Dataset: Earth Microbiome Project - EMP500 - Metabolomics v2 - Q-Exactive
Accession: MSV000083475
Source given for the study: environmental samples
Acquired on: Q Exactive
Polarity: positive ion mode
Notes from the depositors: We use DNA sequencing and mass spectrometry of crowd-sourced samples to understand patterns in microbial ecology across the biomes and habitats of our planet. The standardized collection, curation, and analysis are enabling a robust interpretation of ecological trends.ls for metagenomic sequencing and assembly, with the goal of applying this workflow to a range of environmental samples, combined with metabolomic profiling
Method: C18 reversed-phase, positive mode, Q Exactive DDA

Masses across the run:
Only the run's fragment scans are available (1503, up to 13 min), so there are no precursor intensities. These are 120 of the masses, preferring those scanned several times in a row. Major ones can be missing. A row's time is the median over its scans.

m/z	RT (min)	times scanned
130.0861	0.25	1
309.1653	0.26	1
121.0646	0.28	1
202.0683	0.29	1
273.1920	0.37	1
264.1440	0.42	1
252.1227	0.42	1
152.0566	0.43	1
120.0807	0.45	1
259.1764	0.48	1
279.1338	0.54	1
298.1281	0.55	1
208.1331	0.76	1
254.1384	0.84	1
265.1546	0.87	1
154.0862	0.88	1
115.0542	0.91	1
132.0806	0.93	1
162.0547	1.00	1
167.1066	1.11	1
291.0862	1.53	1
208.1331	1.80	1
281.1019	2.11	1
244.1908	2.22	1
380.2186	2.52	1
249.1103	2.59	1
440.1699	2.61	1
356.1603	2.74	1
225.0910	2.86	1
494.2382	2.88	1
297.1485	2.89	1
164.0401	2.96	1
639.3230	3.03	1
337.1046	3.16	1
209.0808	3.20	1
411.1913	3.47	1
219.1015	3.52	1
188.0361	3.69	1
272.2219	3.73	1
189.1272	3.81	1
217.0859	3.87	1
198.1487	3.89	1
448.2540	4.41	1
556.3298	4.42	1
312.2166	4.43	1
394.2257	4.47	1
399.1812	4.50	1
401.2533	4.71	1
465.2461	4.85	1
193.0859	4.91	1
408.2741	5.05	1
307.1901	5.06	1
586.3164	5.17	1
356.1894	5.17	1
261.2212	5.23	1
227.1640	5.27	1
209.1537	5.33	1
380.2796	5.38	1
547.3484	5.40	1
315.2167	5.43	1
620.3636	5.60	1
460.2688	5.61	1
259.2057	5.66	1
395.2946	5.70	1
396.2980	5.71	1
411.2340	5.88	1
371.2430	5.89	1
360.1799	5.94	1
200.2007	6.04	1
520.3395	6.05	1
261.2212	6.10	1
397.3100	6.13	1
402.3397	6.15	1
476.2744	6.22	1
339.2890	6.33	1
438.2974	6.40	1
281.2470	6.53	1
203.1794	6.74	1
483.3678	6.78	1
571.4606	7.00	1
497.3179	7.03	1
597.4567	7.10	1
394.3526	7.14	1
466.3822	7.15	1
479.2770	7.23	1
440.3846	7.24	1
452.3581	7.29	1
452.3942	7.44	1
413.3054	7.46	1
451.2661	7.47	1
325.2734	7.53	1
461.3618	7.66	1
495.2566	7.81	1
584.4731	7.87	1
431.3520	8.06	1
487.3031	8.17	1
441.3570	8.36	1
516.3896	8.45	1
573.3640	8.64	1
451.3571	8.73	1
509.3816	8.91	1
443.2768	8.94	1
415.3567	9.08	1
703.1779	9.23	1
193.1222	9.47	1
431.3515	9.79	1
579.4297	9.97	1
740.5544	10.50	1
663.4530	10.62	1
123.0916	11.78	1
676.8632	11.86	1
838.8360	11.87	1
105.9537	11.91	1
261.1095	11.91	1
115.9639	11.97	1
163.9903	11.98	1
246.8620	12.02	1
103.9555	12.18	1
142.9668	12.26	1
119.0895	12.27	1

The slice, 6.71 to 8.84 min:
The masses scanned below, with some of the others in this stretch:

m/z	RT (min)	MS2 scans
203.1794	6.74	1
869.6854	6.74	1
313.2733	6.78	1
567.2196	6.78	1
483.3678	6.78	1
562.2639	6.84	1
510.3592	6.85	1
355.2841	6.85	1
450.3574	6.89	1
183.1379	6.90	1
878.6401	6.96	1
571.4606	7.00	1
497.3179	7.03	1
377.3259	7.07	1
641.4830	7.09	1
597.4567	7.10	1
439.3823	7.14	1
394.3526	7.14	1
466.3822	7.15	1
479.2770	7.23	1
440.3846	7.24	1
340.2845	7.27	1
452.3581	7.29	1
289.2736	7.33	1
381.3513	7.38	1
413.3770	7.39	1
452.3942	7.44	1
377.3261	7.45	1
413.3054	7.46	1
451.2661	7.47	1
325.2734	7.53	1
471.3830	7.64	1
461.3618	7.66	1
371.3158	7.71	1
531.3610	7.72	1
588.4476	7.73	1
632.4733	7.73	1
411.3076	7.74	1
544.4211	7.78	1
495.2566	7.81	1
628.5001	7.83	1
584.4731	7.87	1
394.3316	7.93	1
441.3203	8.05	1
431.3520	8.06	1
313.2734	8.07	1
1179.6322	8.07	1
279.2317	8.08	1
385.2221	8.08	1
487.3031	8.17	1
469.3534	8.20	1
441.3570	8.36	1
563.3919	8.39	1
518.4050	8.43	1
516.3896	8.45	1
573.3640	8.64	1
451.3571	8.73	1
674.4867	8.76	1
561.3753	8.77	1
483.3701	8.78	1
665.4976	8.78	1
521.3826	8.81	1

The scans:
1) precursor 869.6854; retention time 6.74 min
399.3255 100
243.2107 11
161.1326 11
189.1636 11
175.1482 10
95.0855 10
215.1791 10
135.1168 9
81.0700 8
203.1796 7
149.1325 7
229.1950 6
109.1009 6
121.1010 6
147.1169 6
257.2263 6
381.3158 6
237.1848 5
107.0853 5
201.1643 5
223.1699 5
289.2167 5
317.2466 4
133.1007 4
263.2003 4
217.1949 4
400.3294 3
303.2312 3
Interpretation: Best ion formula, uncertain: C54H93O8+. (p = 0.86). Likely class: Steroids and steroid derivatives.
Peak formulas, by exact mass:
81.0700: C6H9+
95.0855: C7H11+
107.0853: C8H11+
109.1009: C8H13+
121.1010: C9H13+
135.1168: C10H15+
147.1169: C11H15+
149.1325: C11H17+
161.1326: C12H17+
175.1482: C13H19+
189.1636: C14H21+
201.1643: C15H21+
203.1796: C15H23+
215.1791: C16H23+
223.1699: C14H23O2+
229.1950: C17H25+
237.1848: C15H25O2+
243.2107: C18H27+
257.2263: C19H29+
289.2167: C19H29O2+
317.2466: C21H33O2+
381.3158: C27H41O+
399.3255: C27H43O2+

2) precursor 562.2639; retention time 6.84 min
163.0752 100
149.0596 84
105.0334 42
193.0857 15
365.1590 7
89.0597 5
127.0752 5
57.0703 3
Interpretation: C29H40NO10+; most likely C29H36O10 as [M+NH4]+. No structure assigned. (p = 0.90).
Peak formulas, by exact mass:
89.0597: C4H9O2+
105.0334: C7H5O+
127.0752: C7H11O2+
149.0596: C9H9O2+
163.0752: C10H11O2+
193.0857: C11H13O3+
365.1590: C19H25O7+ loss of C10H15NO3

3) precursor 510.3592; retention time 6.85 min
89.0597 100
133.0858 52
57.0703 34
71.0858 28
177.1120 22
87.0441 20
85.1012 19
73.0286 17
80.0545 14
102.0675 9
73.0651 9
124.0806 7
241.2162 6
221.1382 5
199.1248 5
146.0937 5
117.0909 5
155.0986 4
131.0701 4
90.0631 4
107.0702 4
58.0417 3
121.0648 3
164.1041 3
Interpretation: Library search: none. No confident formula. Small ions: 133.0858 C6H13O3+, 89.0597 C4H9O2+, 87.0441 C4H7O2+, 85.1012 C6H13+, 73.0651 C4H9O+, 73.0286 C3H5O2+, 71.0858 C5H11+, 57.0703 C4H9+. Commonly read as 133.0858 (polyethylene glycol unit), 89.0597 (polyethylene glycol unit), though other structures fit.

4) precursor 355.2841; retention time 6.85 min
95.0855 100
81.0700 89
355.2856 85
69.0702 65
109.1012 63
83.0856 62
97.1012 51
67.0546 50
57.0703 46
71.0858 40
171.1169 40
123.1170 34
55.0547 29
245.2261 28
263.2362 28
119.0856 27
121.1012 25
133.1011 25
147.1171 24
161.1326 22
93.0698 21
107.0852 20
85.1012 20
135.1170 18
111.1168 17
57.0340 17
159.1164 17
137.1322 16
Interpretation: C21H39O4+; most likely C21H38O4 as [M+H]+. No structure assigned. (p = 0.94).
Peak formulas, by exact mass:
55.0547: C4H7+
57.0340: C3H5O+
57.0703: C4H9+
67.0546: C5H7+
69.0702: C5H9+
71.0858: C5H11+
81.0700: C6H9+
83.0856: C6H11+
85.1012: C6H13+
93.0698: C7H9+
95.0855: C7H11+
97.1012: C7H13+
107.0852: C8H11+
109.1012: C8H13+
111.1168: C8H15+
119.0856: C9H11+
121.1012: C9H13+
123.1170: C9H15+
133.1011: C10H13+
135.1170: C10H15+
137.1322: C10H17+
147.1171: C11H15+
159.1164: C12H15+
161.1326: C12H17+
171.1169: C13H15+
245.2261: C18H29+
263.2362: C18H31O+ loss of C3H8O3
355.2856: C21H39O4+ precursor

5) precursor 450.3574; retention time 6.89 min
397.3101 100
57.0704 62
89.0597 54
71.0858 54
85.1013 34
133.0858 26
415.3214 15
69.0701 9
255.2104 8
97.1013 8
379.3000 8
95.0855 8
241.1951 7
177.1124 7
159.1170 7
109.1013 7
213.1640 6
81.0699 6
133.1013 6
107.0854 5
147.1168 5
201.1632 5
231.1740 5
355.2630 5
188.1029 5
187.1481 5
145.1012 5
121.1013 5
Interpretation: C27H48NO4+; most likely C27H44O4 as [M+NH4]+. No structure assigned. (p = 0.99).
Peak formulas, by exact mass:
57.0704: C4H9+
69.0701: C5H9+
71.0858: C5H11+
81.0699: C6H9+
85.1013: C6H13+
95.0855: C7H11+
97.1013: C7H13+
107.0854: C8H11+
109.1013: C8H13+
121.1013: C9H13+
133.1013: C10H13+
145.1012: C11H13+
147.1168: C11H15+
159.1170: C12H15+
187.1481: C14H19+
201.1632: C15H21+
213.1640: C16H21+
231.1740: C16H23O+
241.1951: C18H25+
355.2630: C24H35O2+
379.3000: C27H39O+
397.3101: C27H41O2+ loss of 2 H2O + NH3
415.3214: C27H43O3+ loss of H2O + NH3

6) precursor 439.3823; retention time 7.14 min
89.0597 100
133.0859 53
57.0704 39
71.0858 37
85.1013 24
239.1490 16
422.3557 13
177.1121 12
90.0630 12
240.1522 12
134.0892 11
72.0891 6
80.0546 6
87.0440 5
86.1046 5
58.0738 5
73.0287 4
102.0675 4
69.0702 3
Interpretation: C23H52NO6+; most likely C23H48O6 as [M+NH4]+. No structure assigned. What was isolated is the M+1 isotope of that ion. (p = 0.92)

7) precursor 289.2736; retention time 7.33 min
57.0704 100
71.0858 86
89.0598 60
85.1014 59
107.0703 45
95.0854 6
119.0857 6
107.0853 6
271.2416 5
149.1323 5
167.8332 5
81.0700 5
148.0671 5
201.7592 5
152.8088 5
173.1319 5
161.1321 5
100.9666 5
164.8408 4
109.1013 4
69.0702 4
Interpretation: C17H37O3+; most likely C17H36O3 as [M+H]+. No structure assigned. (p = 0.97). Likely class: Organooxygen compounds.
Ranked candidates for C17H36O3 [M+H]+:
0.27 2-(2-tridecoxyethoxy)ethanol, CCCCCCCCCCCCCOCCOCCO
0.73 none of these
Peak formulas, by exact mass:
57.0704: C4H9+
71.0858: C5H11+
81.0700: C6H9+
85.1014: C6H13+
95.0854: C7H11+
107.0703: C4H11O3+ loss of C13H26
107.0853: C8H11+
109.1013: C8H13+
149.1323: C11H17+

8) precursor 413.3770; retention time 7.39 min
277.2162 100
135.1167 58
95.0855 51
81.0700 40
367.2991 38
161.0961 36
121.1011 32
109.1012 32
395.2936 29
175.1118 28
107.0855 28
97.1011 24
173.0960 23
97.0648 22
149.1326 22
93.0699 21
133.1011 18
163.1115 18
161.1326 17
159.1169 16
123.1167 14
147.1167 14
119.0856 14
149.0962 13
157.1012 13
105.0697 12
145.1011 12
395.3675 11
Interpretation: Best ion formula, uncertain: C29H49O+. (p = 0.86). Likely class: Steroids and steroid derivatives.
Peak formulas, by exact mass:
81.0700: C6H9+
93.0699: C7H9+
95.0855: C7H11+
97.0648: C6H9O+
97.1011: C7H13+
105.0697: C8H9+
107.0855: C8H11+
109.1012: C8H13+
119.0856: C9H11+
121.1011: C9H13+
123.1167: C9H15+
133.1011: C10H13+
135.1167: C10H15+
145.1011: C11H13+
147.1167: C11H15+
149.0962: C10H13O+
149.1326: C11H17+
157.1012: C12H13+
159.1169: C12H15+
161.0961: C11H13O+
161.1326: C12H17+
163.1115: C11H15O+
173.0960: C12H13O+
175.1118: C12H15O+
395.3675: C29H47+ loss of H2O

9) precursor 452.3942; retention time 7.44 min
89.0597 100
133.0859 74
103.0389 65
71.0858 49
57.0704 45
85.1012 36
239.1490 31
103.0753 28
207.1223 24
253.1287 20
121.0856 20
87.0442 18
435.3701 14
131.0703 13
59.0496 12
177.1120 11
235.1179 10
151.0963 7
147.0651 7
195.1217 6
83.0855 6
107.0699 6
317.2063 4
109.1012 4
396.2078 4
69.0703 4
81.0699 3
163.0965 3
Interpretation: C24H54NO6+; most likely C24H50O6 as [M+NH4]+. No structure assigned. (p = 0.93).
Ranked candidates for C24H50O6 [M+NH4]+:
0.49 CCCCCCCCCCCCCCOCCOCCOCCOCCOCCO
0.51 none of these
Peak formulas, by exact mass:
57.0704: C4H9+
59.0496: C3H7O+
71.0858: C5H11+
83.0855: C6H11+
85.1012: C6H13+
87.0442: C4H7O2+
103.0389: C4H7O3+
103.0753: C5H11O2+
107.0699: C4H11O3+
121.0856: C5H13O3+
131.0703: C6H11O3+
147.0651: C6H11O4+
151.0963: C6H15O4+
195.1217: C8H19O5+
207.1223: C9H19O5+
239.1490: C10H23O6+

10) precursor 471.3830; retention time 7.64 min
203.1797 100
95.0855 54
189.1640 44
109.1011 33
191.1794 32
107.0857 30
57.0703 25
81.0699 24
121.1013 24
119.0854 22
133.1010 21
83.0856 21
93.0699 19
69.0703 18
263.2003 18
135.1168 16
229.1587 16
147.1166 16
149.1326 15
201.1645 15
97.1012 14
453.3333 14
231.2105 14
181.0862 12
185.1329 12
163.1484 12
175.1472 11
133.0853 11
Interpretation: C31H51O3+; most likely C31H50O3 as [M+H]+. No structure assigned. (p = 0.91). Likely class: Prenol lipids.
Ranked candidates for C31H50O3 [M+H]+:
0.09 COC(=O)C12CCC(C)(C)CC1C1=CCC3C4(C)CCC(O)C(C)(C)C4CCC3(C)C1(C)CC2
0.03 CC(=O)C12CCC(CO)C(C)C1C1=CCC3C4(C)CCC(O)C(C)(C)C4CCC3(C)C1(C)CC2
0.03 Methyl ursolate, COC(=O)C12CCC(C)C(C)C1C1=CCC3C4(C)CCC(O)C(C)(C)C4CCC3(C)C1(C)CC2
0.85 none of these
Peak formulas, by exact mass:
57.0703: C4H9+
69.0703: C5H9+
81.0699: C6H9+
83.0856: C6H11+
93.0699: C7H9+
95.0855: C7H11+
97.1012: C7H13+
107.0857: C8H11+
109.1011: C8H13+
119.0854: C9H11+
121.1013: C9H13+
133.1010: C10H13+
135.1168: C10H15+
147.1166: C11H15+
149.1326: C11H17+
163.1484: C12H19+
175.1472: C13H19+
181.0862: C10H13O3+
185.1329: C14H17+
189.1640: C14H21+
191.1794: C14H23+
201.1645: C15H21+
203.1797: C15H23+
229.1587: C16H21O+
231.2105: C17H27+
263.2003: C17H27O2+

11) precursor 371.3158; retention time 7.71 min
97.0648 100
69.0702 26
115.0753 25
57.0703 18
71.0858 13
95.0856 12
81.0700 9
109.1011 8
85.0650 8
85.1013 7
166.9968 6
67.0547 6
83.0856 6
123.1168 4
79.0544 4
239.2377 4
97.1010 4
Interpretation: C22H43O4+; most likely C22H42O4 as [M+H]+. No structure assigned. (p = 0.87).
Peak formulas, by exact mass:
57.0703: C4H9+
67.0547: C5H7+
69.0702: C5H9+
71.0858: C5H11+
79.0544: C6H7+
81.0700: C6H9+
83.0856: C6H11+
85.0650: C5H9O+
85.1013: C6H13+
95.0856: C7H11+
97.0648: C6H9O+
109.1011: C8H13+
115.0753: C6H11O2+
123.1168: C9H15+

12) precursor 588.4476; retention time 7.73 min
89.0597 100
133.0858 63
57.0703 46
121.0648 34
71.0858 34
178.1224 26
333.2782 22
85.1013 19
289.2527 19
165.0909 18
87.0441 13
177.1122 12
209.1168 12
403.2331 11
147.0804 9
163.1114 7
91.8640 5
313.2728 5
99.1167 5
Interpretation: The ion is C32H62NO8+. (p = 0.98).
Peak formulas, by exact mass:
57.0703: C4H9+
71.0858: C5H11+
85.1013: C6H13+
87.0441: C4H7O2+
99.1167: C7H15+
121.0648: C8H9O+
147.0804: C10H11O+
163.1114: C11H15O+
165.0909: C10H13O2+
178.1224: C11H16NO+
209.1168: C12H17O3+
289.2527: C20H33O+
313.2728: C19H37O3+
403.2331: C20H35O8+ loss of C12H27N

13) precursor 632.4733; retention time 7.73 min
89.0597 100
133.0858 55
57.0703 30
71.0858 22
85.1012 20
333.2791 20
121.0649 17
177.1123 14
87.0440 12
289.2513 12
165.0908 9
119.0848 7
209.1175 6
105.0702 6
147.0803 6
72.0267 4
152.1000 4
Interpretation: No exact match. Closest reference: Nonoxynol-9, CCCCCCCCCc1ccc(OCCOCCOCCOCCOCCOCCOCCOCCOCCO)cc1 ([M+NH4]+ 634.4525), shifted by -1.9793 (+CH2 -O). 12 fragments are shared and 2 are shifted. Formula C34H62O9, [M+NH4]+. The formula is firmer than the structure.
Peak formulas, by exact mass:
57.0703: C4H9+
71.0858: C5H11+
85.1012: C6H13+
87.0440: C4H7O2+
119.0848: C9H11+
121.0649: C8H9O+
147.0803: C10H11O+
165.0908: C10H13O2+
209.1175: C12H17O3+
333.2791: C22H37O2+

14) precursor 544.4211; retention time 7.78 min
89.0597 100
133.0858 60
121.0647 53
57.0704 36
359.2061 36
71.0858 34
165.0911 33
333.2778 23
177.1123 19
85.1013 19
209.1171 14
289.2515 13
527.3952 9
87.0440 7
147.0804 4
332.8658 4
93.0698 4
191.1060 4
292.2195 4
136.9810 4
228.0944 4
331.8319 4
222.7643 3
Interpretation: The ion is C30H58NO7+. (p = 1.00).
Peak formulas, by exact mass:
57.0704: C4H9+
71.0858: C5H11+
85.1013: C6H13+
87.0440: C4H7O2+
93.0698: C7H9+
121.0647: C8H9O+
147.0804: C10H11O+
165.0911: C10H13O2+
191.1060: C12H15O2+
209.1171: C12H17O3+
289.2515: C20H33O+
359.2061: C18H31O7+ loss of C12H27N
527.3952: C30H55O7+ loss of NH3

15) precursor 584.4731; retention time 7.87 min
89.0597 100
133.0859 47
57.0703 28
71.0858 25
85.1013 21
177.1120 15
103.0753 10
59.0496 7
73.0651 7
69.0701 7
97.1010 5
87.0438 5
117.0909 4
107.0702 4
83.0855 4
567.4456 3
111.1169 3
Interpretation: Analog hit: Polidocanol | CCCCCCCCCCCCOCCOCCOCCOCCOCCOCCOCCOCCOCCO | [M+NH4]+ | delta -15.9949 | -O. (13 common, 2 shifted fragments) Formula C30H62O9, [M+NH4]+. Reads as one oxygen fewer (a deoxy form). The scaffold is a hypothesis.
Peak formulas, by exact mass:
57.0703: C4H9+
69.0701: C5H9+
71.0858: C5H11+
73.0651: C4H9O+
83.0855: C6H11+
85.1013: C6H13+
87.0438: C4H7O2+
89.0597: C4H9O2+
97.1010: C7H13+
107.0702: C4H11O3+
111.1169: C8H15+
117.0909: C6H13O2+
133.0859: C6H13O3+
177.1120: C8H17O4+
567.4456: C30H63O9+ loss of NH3

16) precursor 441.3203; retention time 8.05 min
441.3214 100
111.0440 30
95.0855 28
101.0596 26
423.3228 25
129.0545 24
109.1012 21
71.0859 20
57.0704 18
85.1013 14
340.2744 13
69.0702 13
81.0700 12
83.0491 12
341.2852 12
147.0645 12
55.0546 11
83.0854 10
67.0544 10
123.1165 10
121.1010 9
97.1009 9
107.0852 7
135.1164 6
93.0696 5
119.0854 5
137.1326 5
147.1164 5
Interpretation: Best ion formula, uncertain: C25H45O6+.
Peak formulas, by exact mass:
55.0546: C4H7+
57.0704: C4H9+
67.0544: C5H7+
69.0702: C5H9+
71.0859: C5H11+
81.0700: C6H9+
83.0491: C5H7O+
83.0854: C6H11+
85.1013: C6H13+
93.0696: C7H9+
95.0855: C7H11+
97.1009: C7H13+
101.0596: C5H9O2+
107.0852: C8H11+
109.1012: C8H13+
111.0440: C6H7O2+
119.0854: C9H11+
121.1010: C9H13+
123.1165: C9H15+
129.0545: C6H9O3+
135.1164: C10H15+
137.1326: C10H17+
147.0645: C6H11O4+
147.1164: C11H15+
441.3214: C25H45O6+ precursor

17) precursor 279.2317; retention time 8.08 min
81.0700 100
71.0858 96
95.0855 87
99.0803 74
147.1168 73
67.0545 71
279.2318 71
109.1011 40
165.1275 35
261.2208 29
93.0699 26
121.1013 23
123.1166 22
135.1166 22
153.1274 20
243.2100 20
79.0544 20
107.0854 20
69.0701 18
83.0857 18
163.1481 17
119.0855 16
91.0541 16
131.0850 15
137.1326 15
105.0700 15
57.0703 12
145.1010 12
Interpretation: The ion is C18H31O2+. (p = 1.00).
Peak formulas, by exact mass:
57.0703: C4H9+
67.0545: C5H7+
69.0701: C5H9+
71.0858: C5H11+
79.0544: C6H7+
81.0700: C6H9+ loss of C12H22O2
83.0857: C6H11+ loss of C12H20O2
91.0541: C7H7+ loss of C11H24O2
93.0699: C7H9+ loss of C11H22O2
95.0855: C7H11+ loss of C11H20O2
99.0803: C6H11O+ loss of C12H20O
105.0700: C8H9+ loss of C10H22O2
107.0854: C8H11+ loss of C10H20O2
109.1011: C8H13+ loss of C10H18O2
119.0855: C9H11+ loss of C9H20O2
121.1013: C9H13+ loss of C9H18O2
123.1166: C9H15+ loss of C9H16O2
131.0850: C10H11+
135.1166: C10H15+ loss of C8H16O2
137.1326: C10H17+ loss of C8H14O2
145.1010: C11H13+
147.1168: C11H15+ loss of C7H16O2
153.1274: C10H17O+ loss of C8H14O
163.1481: C12H19+ loss of C6H12O2
165.1275: C11H17O+ loss of C7H14O
243.2100: C18H27+ loss of 2 H2O
261.2208: C18H29O+ loss of H2O
279.2318: C18H31O2+ precursor

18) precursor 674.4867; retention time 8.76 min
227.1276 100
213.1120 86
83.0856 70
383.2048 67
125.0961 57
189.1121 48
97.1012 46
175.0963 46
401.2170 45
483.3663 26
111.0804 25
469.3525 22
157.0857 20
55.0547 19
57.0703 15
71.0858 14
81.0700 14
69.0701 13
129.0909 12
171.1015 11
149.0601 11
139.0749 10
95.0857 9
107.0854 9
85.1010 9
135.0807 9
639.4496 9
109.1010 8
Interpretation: Best ion formula, uncertain: C36H68NO10+.
Peak formulas, by exact mass:
55.0547: C4H7+
57.0703: C4H9+
69.0701: C5H9+
71.0858: C5H11+
81.0700: C6H9+
83.0856: C6H11+
85.1010: C6H13+
95.0857: C7H11+
97.1012: C7H13+
107.0854: C8H11+
109.1010: C8H13+
111.0804: C7H11O+
125.0961: C8H13O+
129.0909: C7H13O2+
135.0807: C9H11O+
139.0749: C8H11O2+
149.0601: C9H9O2+
157.0857: C8H13O3+
171.1015: C9H15O3+
175.0963: C8H15O4+
189.1121: C9H17O4+
213.1120: C11H17O4+
227.1276: C12H19O4+
401.2170: C20H33O8+
469.3525: C27H49O6+
483.3663: C28H51O6+ loss of C8H17NO4

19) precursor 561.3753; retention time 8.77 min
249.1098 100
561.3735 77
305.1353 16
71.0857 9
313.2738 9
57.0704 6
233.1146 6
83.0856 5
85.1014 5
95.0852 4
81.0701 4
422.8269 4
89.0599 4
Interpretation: Best ion formula, uncertain: C31H54NaO7+. (p = 0.69).
Peak formulas, by exact mass:
57.0704: C4H9+
71.0857: C5H11+
83.0856: C6H11+
85.1014: C6H13+
95.0852: C7H11+
233.1146: C12H18NaO3+
249.1098: C12H18NaO4+
305.1353: C15H22NaO5+
313.2738: C19H37O3+
561.3735: C31H54NaO7+ precursor

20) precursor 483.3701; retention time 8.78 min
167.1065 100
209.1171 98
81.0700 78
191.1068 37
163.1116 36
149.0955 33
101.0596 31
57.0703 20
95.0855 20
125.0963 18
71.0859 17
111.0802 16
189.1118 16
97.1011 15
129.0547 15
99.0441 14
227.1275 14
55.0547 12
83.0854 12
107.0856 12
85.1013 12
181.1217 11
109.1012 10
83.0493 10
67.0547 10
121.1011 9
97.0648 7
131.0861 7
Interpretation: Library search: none. No confident formula. Small ions: 163.1116 C11H15O+, 129.0547 C6H9O3+, 125.0963 C8H13O+, 121.1011 C9H13+, 111.0802 C7H11O+, 109.1012 C8H13+, 107.0856 C8H11+, 101.0596 C5H9O2+, 99.0441 C5H7O2+, 97.1011 C7H13+, 97.0648 C6H9O+, 95.0855 C7H11+, 85.1013 C6H13+, 83.0854 C6H11+, 83.0493 C5H7O+, 81.0700 C6H9+, 71.0859 C5H11+, 67.0547 C5H7+, 57.0703 C4H9+, 55.0547 C4H7+.

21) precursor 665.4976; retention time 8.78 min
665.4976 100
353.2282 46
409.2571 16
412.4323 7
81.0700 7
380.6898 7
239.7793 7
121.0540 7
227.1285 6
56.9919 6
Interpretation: Best ion formula, uncertain: C37H70NaO8+.

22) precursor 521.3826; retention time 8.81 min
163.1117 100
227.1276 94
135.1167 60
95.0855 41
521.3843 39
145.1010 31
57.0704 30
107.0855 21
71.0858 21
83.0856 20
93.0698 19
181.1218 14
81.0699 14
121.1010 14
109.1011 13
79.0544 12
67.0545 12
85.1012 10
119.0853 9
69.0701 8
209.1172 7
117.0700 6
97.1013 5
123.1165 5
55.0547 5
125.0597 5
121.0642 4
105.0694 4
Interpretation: Best ion formula, uncertain: C31H53O6+. (p = 0.81).
Peak formulas, by exact mass:
55.0547: C4H7+
57.0704: C4H9+
67.0545: C5H7+
69.0701: C5H9+
71.0858: C5H11+
79.0544: C6H7+
81.0699: C6H9+
83.0856: C6H11+
85.1012: C6H13+
93.0698: C7H9+
95.0855: C7H11+
97.1013: C7H13+
107.0855: C8H11+
109.1011: C8H13+
117.0700: C9H9+
119.0853: C9H11+
121.1010: C9H13+
123.1165: C9H15+
125.0597: C7H9O2+
135.1167: C10H15+
145.1010: C11H13+
163.1117: C11H15O+
181.1218: C11H17O2+
209.1172: C12H17O3+
227.1276: C12H19O4+
521.3843: C31H53O6+ precursor

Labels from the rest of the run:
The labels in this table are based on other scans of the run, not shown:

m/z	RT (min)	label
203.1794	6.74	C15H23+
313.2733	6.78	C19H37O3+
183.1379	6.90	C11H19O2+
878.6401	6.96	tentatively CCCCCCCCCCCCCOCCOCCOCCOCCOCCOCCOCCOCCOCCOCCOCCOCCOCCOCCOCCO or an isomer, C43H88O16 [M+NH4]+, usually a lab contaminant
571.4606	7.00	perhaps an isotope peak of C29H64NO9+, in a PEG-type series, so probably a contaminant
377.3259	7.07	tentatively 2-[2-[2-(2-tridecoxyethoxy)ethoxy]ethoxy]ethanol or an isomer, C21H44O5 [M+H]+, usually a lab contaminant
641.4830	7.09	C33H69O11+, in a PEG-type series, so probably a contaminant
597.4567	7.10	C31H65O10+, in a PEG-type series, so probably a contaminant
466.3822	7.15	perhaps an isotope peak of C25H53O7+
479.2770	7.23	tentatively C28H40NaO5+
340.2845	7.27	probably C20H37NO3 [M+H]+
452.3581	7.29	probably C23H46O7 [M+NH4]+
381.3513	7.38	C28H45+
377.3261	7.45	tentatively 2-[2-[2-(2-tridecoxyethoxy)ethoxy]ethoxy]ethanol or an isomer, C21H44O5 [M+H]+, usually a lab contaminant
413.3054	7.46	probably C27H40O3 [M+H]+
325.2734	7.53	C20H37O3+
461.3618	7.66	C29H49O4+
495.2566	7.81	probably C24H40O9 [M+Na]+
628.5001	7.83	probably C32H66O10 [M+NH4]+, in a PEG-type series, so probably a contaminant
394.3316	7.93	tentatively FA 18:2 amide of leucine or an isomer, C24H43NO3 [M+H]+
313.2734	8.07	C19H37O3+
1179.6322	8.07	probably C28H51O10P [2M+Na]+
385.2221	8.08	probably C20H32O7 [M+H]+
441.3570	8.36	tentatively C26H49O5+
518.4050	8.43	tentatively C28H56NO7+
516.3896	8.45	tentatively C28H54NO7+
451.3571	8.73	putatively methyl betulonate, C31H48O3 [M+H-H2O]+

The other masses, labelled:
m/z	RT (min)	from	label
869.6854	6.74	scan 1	tentatively C54H93O8+
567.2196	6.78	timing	probably [M+Na]+ of the molecule that gives 562.2639 (C29H36O10)
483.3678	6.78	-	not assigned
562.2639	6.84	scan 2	probably C29H36O10 [M+NH4]+
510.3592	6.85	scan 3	not assigned
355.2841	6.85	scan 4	probably C21H38O4 [M+H]+
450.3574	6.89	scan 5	probably C27H44O4 [M+NH4]+
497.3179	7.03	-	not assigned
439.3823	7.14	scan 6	perhaps an isotope peak of C23H52NO6+, in a PEG-type series, so probably a contaminant
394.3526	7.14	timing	probably [M+NH4]+ of the molecule that gives 377.3259 (C21H44O5), usually a lab contaminant
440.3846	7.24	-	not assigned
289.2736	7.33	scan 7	probably C17H36O3 [M+H]+, in a PEG-type series, so probably a contaminant
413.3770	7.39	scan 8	tentatively C29H49O+
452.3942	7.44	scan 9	probably C24H50O6 [M+NH4]+, in a PEG-type series, so probably a contaminant
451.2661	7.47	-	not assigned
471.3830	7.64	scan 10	probably C31H50O3 [M+H]+
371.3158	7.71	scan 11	probably C22H42O4 [M+H]+
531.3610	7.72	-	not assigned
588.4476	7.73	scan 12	C32H62NO8+
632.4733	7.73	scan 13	probably C34H62O9 [M+NH4]+
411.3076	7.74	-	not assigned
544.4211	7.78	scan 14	C30H58NO7+
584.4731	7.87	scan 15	probably C30H62O9 [M+NH4]+, in a PEG-type series, so probably a contaminant
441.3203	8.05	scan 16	tentatively C25H45O6+
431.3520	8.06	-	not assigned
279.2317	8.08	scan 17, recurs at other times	C18H31O2+ (perhaps background, or a peak's tail)
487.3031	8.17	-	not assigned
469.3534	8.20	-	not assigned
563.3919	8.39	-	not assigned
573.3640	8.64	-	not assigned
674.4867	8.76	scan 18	tentatively C36H68NO10+
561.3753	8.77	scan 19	tentatively C31H54NaO7+
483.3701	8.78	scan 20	not assigned
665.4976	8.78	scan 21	tentatively C37H70NaO8+
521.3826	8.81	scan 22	tentatively C31H53O6+

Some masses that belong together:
- At 6.84 min, 2 masses probably come from one molecule, C29H36O10: 562.2639 [M+NH4]+ and 567.2196 [M+Na]+.
- At 7.07 min, 2 masses probably come from one molecule, tentatively 2-[2-[2-(2-tridecoxyethoxy)ethoxy]ethoxy]ethanol or an isomer (C21H44O5), usually a lab contaminant: 377.3259 [M+H]+ and 394.3526 [M+NH4]+.